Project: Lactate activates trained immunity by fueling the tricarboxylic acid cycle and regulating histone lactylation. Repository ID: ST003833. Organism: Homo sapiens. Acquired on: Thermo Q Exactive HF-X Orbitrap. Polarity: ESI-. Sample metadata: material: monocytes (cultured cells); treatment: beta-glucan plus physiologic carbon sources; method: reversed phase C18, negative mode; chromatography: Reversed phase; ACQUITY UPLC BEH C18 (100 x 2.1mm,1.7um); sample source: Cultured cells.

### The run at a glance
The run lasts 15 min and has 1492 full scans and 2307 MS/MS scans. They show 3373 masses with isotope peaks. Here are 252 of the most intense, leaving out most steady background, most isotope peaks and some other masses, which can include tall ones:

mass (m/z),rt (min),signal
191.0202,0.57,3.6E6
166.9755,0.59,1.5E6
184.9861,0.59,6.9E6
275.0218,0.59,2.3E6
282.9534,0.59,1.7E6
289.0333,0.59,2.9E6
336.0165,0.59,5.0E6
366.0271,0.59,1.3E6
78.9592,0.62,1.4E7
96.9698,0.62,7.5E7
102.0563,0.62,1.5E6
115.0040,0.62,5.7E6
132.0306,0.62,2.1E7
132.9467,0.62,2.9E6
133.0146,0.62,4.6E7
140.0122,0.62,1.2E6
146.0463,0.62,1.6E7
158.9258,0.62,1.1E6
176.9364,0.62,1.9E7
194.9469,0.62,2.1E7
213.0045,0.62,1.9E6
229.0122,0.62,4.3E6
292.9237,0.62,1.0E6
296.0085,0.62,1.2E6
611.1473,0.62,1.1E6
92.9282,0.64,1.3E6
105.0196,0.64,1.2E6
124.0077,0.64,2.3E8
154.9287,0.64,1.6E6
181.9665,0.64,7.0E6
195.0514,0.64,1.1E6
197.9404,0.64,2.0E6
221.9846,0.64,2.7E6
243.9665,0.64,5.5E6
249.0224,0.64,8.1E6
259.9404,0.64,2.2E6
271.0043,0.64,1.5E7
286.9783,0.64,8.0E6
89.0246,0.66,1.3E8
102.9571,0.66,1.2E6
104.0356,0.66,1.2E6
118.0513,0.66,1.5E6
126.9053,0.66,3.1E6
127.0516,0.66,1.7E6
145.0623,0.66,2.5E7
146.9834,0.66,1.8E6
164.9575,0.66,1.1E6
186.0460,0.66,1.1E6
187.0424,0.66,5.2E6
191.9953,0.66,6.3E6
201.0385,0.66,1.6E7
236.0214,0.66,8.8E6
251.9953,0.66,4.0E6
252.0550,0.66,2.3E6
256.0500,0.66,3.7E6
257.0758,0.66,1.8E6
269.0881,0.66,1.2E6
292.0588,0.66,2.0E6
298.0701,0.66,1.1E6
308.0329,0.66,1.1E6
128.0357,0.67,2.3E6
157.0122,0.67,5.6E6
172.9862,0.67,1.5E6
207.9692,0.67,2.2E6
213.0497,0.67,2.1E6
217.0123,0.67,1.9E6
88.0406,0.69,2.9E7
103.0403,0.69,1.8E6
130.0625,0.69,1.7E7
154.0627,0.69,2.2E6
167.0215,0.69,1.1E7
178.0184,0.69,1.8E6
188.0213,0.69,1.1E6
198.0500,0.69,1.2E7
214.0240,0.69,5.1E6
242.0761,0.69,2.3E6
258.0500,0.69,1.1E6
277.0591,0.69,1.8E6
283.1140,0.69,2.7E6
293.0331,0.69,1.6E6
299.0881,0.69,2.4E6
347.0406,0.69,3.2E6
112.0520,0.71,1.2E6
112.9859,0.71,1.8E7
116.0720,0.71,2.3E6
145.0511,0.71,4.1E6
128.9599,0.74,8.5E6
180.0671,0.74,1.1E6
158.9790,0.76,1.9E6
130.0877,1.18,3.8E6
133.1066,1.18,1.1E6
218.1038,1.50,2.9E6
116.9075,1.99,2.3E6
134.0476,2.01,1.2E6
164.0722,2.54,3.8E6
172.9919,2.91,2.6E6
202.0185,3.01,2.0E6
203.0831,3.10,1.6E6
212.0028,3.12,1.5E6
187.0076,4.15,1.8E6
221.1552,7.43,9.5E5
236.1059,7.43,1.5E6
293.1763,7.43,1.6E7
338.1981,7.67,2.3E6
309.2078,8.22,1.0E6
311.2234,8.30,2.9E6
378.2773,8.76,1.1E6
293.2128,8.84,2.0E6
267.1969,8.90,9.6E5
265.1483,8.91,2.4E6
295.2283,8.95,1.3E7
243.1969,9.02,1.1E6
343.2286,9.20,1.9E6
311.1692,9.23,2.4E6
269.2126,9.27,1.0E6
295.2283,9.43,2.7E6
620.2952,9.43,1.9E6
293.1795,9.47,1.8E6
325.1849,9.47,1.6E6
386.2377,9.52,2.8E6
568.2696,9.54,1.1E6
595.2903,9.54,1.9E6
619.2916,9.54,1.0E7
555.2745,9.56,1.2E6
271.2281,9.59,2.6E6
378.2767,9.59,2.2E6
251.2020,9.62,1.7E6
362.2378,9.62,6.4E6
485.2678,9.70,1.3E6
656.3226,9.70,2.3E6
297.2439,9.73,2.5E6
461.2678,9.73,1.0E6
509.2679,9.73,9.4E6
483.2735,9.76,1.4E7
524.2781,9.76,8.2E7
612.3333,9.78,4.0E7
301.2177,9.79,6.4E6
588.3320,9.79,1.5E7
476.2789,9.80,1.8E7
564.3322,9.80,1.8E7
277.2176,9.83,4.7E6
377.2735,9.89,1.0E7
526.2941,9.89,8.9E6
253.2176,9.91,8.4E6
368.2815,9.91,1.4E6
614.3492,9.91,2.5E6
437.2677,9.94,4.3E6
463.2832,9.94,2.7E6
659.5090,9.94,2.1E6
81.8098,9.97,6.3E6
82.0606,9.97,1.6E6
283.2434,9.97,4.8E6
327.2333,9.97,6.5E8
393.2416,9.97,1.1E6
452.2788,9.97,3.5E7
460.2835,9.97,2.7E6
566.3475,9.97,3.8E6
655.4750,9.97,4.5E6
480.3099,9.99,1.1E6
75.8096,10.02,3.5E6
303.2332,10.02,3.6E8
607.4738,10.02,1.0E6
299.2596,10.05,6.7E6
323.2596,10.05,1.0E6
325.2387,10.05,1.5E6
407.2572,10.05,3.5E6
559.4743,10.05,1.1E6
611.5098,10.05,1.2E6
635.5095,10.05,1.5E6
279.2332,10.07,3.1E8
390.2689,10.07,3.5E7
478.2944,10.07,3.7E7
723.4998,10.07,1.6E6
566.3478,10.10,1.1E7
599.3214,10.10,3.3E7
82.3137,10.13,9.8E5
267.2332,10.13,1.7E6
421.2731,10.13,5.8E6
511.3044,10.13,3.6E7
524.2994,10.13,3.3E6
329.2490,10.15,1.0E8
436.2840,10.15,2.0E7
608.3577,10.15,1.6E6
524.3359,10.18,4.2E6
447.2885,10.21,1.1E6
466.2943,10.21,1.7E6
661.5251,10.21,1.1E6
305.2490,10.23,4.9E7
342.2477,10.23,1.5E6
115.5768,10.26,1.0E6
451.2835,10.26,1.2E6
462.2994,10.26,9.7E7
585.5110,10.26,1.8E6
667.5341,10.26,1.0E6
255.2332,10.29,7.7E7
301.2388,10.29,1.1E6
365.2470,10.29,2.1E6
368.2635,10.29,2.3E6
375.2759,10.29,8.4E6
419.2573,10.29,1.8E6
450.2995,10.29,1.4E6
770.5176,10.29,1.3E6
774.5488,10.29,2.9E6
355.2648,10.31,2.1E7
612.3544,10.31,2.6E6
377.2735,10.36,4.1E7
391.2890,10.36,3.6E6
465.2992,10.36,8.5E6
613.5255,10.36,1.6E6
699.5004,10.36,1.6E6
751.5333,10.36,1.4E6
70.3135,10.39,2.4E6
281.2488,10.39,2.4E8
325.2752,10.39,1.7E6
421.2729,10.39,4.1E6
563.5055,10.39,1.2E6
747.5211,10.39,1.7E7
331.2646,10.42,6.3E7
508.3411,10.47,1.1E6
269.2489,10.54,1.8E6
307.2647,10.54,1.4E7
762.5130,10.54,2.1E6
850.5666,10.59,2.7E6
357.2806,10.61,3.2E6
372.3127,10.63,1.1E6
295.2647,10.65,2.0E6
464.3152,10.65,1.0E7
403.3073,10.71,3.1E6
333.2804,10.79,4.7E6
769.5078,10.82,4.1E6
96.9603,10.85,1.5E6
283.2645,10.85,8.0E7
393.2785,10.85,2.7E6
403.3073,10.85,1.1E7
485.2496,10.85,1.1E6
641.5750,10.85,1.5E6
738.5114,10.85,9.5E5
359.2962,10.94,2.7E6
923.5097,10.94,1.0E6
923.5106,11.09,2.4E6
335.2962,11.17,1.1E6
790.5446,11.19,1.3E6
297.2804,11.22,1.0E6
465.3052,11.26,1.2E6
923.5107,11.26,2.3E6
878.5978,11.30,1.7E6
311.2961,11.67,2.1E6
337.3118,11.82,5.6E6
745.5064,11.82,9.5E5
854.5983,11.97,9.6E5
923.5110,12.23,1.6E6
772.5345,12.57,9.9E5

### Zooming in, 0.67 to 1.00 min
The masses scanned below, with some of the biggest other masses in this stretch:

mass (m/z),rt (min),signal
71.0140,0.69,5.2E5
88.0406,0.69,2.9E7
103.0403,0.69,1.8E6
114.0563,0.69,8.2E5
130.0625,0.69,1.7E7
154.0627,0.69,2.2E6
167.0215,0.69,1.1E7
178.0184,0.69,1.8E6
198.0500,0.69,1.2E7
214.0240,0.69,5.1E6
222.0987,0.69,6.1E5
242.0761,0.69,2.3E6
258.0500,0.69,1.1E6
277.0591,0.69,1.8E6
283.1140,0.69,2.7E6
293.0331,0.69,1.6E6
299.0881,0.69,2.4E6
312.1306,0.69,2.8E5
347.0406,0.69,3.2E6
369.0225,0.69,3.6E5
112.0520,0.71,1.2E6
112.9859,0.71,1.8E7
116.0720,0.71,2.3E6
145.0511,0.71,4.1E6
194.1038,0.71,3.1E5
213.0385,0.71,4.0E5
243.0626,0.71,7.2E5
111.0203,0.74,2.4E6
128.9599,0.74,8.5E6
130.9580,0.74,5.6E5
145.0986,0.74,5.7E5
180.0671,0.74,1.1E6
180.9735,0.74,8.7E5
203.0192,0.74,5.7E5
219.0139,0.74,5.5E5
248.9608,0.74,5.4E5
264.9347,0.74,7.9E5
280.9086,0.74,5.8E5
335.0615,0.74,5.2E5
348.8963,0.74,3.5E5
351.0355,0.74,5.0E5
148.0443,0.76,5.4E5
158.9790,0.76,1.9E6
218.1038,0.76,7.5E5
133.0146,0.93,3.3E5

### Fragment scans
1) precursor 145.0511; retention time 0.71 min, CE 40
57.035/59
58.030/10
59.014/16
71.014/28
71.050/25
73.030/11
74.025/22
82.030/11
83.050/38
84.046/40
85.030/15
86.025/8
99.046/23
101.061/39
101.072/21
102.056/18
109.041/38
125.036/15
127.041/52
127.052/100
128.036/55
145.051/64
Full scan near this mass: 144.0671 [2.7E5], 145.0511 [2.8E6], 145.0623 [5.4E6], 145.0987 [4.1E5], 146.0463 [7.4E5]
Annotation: Best ion formula, uncertain: C6H9O4-. The spectrum may be mixed.

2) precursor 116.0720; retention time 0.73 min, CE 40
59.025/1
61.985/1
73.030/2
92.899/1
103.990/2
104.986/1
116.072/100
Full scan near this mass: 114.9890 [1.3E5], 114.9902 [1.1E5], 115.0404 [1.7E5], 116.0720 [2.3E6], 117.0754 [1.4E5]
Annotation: Likely formula C5H11NO2 ([M-H]-, ion C5H10NO2-).

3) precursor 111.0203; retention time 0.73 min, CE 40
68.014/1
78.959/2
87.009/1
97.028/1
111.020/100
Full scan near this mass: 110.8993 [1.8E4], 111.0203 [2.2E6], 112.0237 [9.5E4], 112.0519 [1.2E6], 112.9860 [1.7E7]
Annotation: Likely formula C4H4N2O2 ([M-H]-, ion C4H3N2O2-).

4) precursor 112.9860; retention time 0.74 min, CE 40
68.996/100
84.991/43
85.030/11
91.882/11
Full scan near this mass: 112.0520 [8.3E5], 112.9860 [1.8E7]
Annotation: [M-H]- of C2HF3O2, probably Trifluoroacetic acid, O=C(O)C(F)(F)F. Confidence 0.80. Class: Carboxylic acids and derivatives.
Structure candidates for C2HF3O2 [M-H]-, most likely first:
Trifluoroacetic acid, O=C(O)C(F)(F)F: 80%
other: 20%
Peak assignments:
68.996 = CF3- loss of CO2
84.991 = CF3O- loss of CO

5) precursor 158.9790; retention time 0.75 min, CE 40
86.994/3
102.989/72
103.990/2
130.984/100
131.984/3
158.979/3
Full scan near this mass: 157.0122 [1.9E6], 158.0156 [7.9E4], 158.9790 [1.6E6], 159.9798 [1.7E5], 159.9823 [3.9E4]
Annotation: Probably not a sample metabolite as such: magnesium adduct ion, MgC3H3O6-. Confidence 0.86.

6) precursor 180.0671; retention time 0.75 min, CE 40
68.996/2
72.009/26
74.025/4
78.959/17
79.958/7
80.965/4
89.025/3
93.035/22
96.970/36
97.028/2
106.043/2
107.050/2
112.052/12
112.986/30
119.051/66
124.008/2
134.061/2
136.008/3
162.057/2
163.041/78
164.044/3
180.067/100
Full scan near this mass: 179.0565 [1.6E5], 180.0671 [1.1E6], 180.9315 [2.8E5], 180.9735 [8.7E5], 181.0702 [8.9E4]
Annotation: Tentatively Tyrosine, NC(Cc1ccc(O)cc1)C(=O)O (C9H11NO3, [M-H]-). Confidence 0.66. Class: Carboxylic acids and derivatives.
Structure candidates for C9H11NO3 [M-H]-, most likely first:
Tyrosine, NC(Cc1ccc(O)cc1)C(=O)O: 66%
2-amino-3-(3-oxocyclohexa-1,5-dien-1-yl)propanoic acid, NC(CC1=CC(=O)CC=C1)C(=O)O: 8%
o-Tyrosine, NC(Cc1ccccc1O)C(=O)O: 3%
other: 23%
Peak assignments:
72.009 = C2H2NO2-
74.025 = C2H4NO2-
93.035 = C6H5O- loss of C3H5NO2
119.051 = C8H7O- loss of CH3NO2
163.041 = C9H7O3- loss of NH3
180.067 = C9H10NO3- precursor

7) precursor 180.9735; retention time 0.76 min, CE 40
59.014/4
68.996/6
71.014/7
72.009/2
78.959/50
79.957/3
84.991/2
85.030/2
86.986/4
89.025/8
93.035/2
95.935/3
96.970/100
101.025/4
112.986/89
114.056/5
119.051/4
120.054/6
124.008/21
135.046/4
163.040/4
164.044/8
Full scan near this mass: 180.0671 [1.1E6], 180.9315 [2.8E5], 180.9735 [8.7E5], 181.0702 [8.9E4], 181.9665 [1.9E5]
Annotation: Comes out with scan 4, and the two masses fit one molecule, C2HF3O2, as [M-H]- there and [M-H+HCOONa]- here. So this ion is probably C3HF3NaO4-.

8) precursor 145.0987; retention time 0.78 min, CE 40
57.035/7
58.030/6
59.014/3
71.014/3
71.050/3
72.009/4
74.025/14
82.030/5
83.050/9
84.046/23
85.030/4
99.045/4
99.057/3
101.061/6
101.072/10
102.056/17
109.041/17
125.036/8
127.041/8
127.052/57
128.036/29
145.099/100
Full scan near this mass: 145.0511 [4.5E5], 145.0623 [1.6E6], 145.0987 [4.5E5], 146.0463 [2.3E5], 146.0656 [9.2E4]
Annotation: Likely formula C6H14N2O2 ([M-H]-, ion C6H13N2O2-). The spectrum may be mixed.

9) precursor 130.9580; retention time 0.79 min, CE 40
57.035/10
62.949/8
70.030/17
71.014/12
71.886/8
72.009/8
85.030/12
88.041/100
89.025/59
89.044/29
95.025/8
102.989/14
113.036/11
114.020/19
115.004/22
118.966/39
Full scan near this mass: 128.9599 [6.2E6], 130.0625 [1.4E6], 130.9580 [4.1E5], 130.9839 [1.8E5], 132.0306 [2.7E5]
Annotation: Unknown. The spectrum may be mixed.

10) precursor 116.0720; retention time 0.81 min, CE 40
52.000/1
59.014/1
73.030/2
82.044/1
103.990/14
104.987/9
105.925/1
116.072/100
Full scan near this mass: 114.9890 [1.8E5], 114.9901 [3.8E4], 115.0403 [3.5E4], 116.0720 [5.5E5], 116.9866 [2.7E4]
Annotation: Likely formula C5H11NO2 ([M-H]-, ion C5H10NO2-).

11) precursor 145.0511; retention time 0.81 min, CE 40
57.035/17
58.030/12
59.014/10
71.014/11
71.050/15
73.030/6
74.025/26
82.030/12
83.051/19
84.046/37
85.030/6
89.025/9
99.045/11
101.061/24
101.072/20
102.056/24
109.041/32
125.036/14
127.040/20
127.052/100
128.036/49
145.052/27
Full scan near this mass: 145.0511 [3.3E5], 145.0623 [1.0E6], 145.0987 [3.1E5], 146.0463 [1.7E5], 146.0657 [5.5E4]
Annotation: Best ion formula, uncertain: C6H9O4-. The spectrum may be mixed.

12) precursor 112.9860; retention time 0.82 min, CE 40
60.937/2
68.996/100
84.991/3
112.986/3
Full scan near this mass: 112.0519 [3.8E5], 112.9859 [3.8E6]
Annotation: Tentatively Trifluoroacetic acid, O=C(O)C(F)(F)F (C2HF3O2, [M-H]-). Confidence 0.54. Class: Carboxylic acids and derivatives.
Structure candidates for C2HF3O2 [M-H]-, most likely first:
Trifluoroacetic acid, O=C(O)C(F)(F)F: 54%
2,2-difluoro-2-hydroxyacetyl fluoride, O=C(F)C(O)(F)F: 12%
fluoro 2,2-difluoroacetate, O=C(OF)C(F)F: 3%
other: 31%
Peak assignments:
68.996 = CF3- loss of CO2
112.986 = C2F3O2- precursor

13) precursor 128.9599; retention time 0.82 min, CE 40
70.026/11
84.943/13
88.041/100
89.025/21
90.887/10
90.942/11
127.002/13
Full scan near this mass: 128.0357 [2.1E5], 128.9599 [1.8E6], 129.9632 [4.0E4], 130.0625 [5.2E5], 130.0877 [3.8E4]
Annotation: No confident match or formula.

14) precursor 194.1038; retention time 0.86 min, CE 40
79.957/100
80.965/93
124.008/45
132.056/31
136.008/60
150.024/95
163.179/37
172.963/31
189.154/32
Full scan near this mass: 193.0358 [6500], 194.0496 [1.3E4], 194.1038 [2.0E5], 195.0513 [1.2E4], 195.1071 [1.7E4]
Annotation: Best ion formula, uncertain: C7H16NO5-. Much of the strong signal is not assigned to this ion.

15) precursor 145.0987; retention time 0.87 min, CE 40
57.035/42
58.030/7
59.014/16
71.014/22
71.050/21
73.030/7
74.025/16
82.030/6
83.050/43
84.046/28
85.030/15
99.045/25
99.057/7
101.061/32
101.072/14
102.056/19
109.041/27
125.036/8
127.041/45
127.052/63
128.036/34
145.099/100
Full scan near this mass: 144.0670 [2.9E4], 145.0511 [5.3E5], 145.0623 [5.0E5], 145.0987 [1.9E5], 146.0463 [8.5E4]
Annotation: Likely formula C6H14N2O2 ([M-H]-, ion C6H13N2O2-). Confidence 0.80. The spectrum may be mixed.
Peak assignments:
57.035 = C3H5O- loss of C3H8N2O
58.030 = C2H4NO- loss of C4H9NO
59.014 = C2H3O2- loss of C4H10N2
71.014 = C3H3O2- loss of C3H10N2
71.050 = C4H7O- loss of C2H6N2O
73.030 = C3H5O2- loss of C3H8N2
74.025 = C2H4NO2- loss of C4H9N
82.030 = C4H4NO-
83.050 = C5H7O- loss of CH6N2O
84.046 = C4H6NO- loss of C2H7NO
85.030 = C4H5O2- loss of C2H8N2
99.045 = C5H7O2- loss of CH6N2
99.057 = C4H7N2O- loss of C2H6O
101.061 = C5H9O2- loss of CH4N2
101.072 = C4H9N2O- loss of C2H4O
102.056 = C4H8NO2- loss of C2H5N
145.099 = C6H13N2O2- precursor

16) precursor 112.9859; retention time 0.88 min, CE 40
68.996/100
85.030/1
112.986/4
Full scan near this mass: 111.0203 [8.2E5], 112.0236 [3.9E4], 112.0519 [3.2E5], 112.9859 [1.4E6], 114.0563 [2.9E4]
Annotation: [M-H]- of C2HF3O2; a weak lead is Trifluoroacetic acid, O=C(O)C(F)(F)F or something close to it. Confidence 0.52. Class: Carboxylic acids and derivatives.
Structure candidates for C2HF3O2 [M-H]-, most likely first:
Trifluoroacetic acid, O=C(O)C(F)(F)F: 49%
other: 51%
Peak assignments:
68.996 = CF3- loss of CO2
112.986 = C2F3O2- precursor

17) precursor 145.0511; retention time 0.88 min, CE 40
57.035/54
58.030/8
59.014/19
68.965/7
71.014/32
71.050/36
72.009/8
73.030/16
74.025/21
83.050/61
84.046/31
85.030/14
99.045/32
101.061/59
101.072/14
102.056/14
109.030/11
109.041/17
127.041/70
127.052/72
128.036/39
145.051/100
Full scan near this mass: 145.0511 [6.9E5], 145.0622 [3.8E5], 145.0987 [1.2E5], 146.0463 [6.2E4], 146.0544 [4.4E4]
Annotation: Ion formula C6H9O4-; adduct and structure open. Confidence 1.00.
Peak assignments:
57.035 = C3H5O- loss of C3H4O3
59.014 = C2H3O2- loss of C4H6O2
71.014 = C3H3O2- loss of C3H6O2
71.050 = C4H7O- loss of C2H2O3
73.030 = C3H5O2- loss of C3H4O2
83.050 = C5H7O- loss of CH2O3
85.030 = C4H5O2- loss of C2H4O2
99.045 = C5H7O2- loss of CH2O2
101.061 = C5H9O2- loss of CO2
109.030 = C6H5O2- loss of 2 H2O
127.041 = C6H7O3- loss of H2O
145.051 = C6H9O4- precursor

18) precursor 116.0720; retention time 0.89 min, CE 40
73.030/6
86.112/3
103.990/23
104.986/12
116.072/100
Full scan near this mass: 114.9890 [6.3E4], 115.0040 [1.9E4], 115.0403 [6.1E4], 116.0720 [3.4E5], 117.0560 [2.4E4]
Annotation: Likely formula C5H11NO2 ([M-H]-, ion C5H10NO2-).

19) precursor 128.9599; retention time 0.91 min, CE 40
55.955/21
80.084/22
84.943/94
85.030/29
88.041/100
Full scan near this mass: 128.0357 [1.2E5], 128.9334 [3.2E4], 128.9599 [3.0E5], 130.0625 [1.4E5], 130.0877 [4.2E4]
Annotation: No annotation.

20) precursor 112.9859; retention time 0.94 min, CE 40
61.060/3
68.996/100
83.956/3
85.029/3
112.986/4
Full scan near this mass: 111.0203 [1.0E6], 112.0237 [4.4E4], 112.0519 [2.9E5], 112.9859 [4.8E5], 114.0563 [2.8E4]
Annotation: Tentatively Trifluoroacetic acid, O=C(O)C(F)(F)F (C2HF3O2, [M-H]-). Confidence 0.56.
Structure candidates for C2HF3O2 [M-H]-, most likely first:
Trifluoroacetic acid, O=C(O)C(F)(F)F: 56%
2,2-difluoro-2-hydroxyacetyl fluoride, O=C(F)C(O)(F)F: 9%
3,3,4-trifluorodioxetane, FC1OOC1(F)F: 4%
other: 31%
Peak assignments:
68.996 = CF3- loss of CO2
112.986 = C2F3O2- precursor

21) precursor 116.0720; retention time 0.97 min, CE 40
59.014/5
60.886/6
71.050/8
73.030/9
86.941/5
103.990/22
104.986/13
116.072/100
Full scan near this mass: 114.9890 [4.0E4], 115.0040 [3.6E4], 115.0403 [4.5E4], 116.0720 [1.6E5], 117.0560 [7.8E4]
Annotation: Likely formula C5H11NO2 ([M-H]-, ion C5H10NO2-).

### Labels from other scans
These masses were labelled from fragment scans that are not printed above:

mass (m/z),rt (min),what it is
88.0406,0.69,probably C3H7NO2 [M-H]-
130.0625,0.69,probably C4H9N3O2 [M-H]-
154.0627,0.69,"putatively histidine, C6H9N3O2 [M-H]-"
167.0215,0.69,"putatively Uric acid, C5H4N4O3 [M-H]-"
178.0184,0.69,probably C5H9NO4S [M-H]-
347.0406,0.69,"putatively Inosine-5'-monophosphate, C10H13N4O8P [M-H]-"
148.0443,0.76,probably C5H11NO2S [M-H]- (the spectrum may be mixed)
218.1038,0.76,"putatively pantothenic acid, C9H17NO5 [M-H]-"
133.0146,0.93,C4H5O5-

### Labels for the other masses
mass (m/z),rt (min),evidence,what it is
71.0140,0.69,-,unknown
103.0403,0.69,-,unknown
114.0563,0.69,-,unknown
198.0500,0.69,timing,probably [M-H+HCOONa]- of the molecule that gives 130.0625 (C4H9N3O2)
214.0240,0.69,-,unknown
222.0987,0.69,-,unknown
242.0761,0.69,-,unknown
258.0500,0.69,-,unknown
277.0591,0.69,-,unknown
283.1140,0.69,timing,probably [2M+Na-2H]- of the molecule that gives 130.0625 (C4H9N3O2)
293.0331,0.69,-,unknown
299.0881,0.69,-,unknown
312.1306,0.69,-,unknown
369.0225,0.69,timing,probably [M+Na-2H]- of the molecule that gives 347.0406 (putatively Inosine-5'-monophosphate)
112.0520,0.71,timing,probably an in-source fragment of the molecule that gives 180.0671 (tentatively Tyrosine)
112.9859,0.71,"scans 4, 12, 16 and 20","likely Trifluoroacetic acid, C2HF3O2 [M-H]-, usually a lab contaminant"
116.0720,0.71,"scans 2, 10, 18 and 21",probably C5H11NO2 [M-H]-
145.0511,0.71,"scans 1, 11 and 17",tentatively C6H9O4- (the spectrum may be mixed)
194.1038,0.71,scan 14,tentatively C7H16NO5- (the spectrum may be mixed)
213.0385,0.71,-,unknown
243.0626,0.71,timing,probably [M+NO3]- of the molecule that gives 180.0671 (tentatively Tyrosine)
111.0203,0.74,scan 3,probably C4H4N2O2 [M-H]-
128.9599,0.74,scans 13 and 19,unknown
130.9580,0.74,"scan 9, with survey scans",probably an isotope peak of 128.9599
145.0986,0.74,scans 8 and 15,probably C6H14N2O2 [M-H]- (the spectrum may be mixed)
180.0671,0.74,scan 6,"tentatively Tyrosine, C9H11NO3 [M-H]-"
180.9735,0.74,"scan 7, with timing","probably [M-H+HCOONa]- of the molecule that gives 112.9859 (likely Trifluoroacetic acid), usually a lab contaminant"
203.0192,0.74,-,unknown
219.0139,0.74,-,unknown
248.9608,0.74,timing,"probably [2M+Na-2H]- of the molecule that gives 112.9859 (likely Trifluoroacetic acid), usually a lab contaminant"
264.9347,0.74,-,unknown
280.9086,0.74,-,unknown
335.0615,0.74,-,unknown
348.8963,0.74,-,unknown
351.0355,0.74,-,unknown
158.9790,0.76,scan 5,probably a magnesium adduct ion

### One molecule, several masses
- At 0.69 min, 2 masses probably come from one molecule, putatively Inosine-5'-monophosphate (C10H13N4O8P): 347.0406 [M-H]- and 369.0225 [M+Na-2H]-.
- At 0.69 min, 3 masses probably come from one molecule, C4H9N3O2: 130.0625 [M-H]-, 198.0500 [M-H+HCOONa]- and 283.1140 [2M+Na-2H]-.
- At 0.71 min, 3 masses probably come from one molecule, likely Trifluoroacetic acid (C2HF3O2), usually a lab contaminant: 112.9859 [M-H]-, 180.9735 [M-H+HCOONa]- and 248.9608 [2M+Na-2H]-.
- At 0.74 min, 3 masses probably come from one molecule, tentatively Tyrosine (C9H11NO3): 180.0671 [M-H]-, 243.0626 [M+NO3]- and 112.0520 fragment.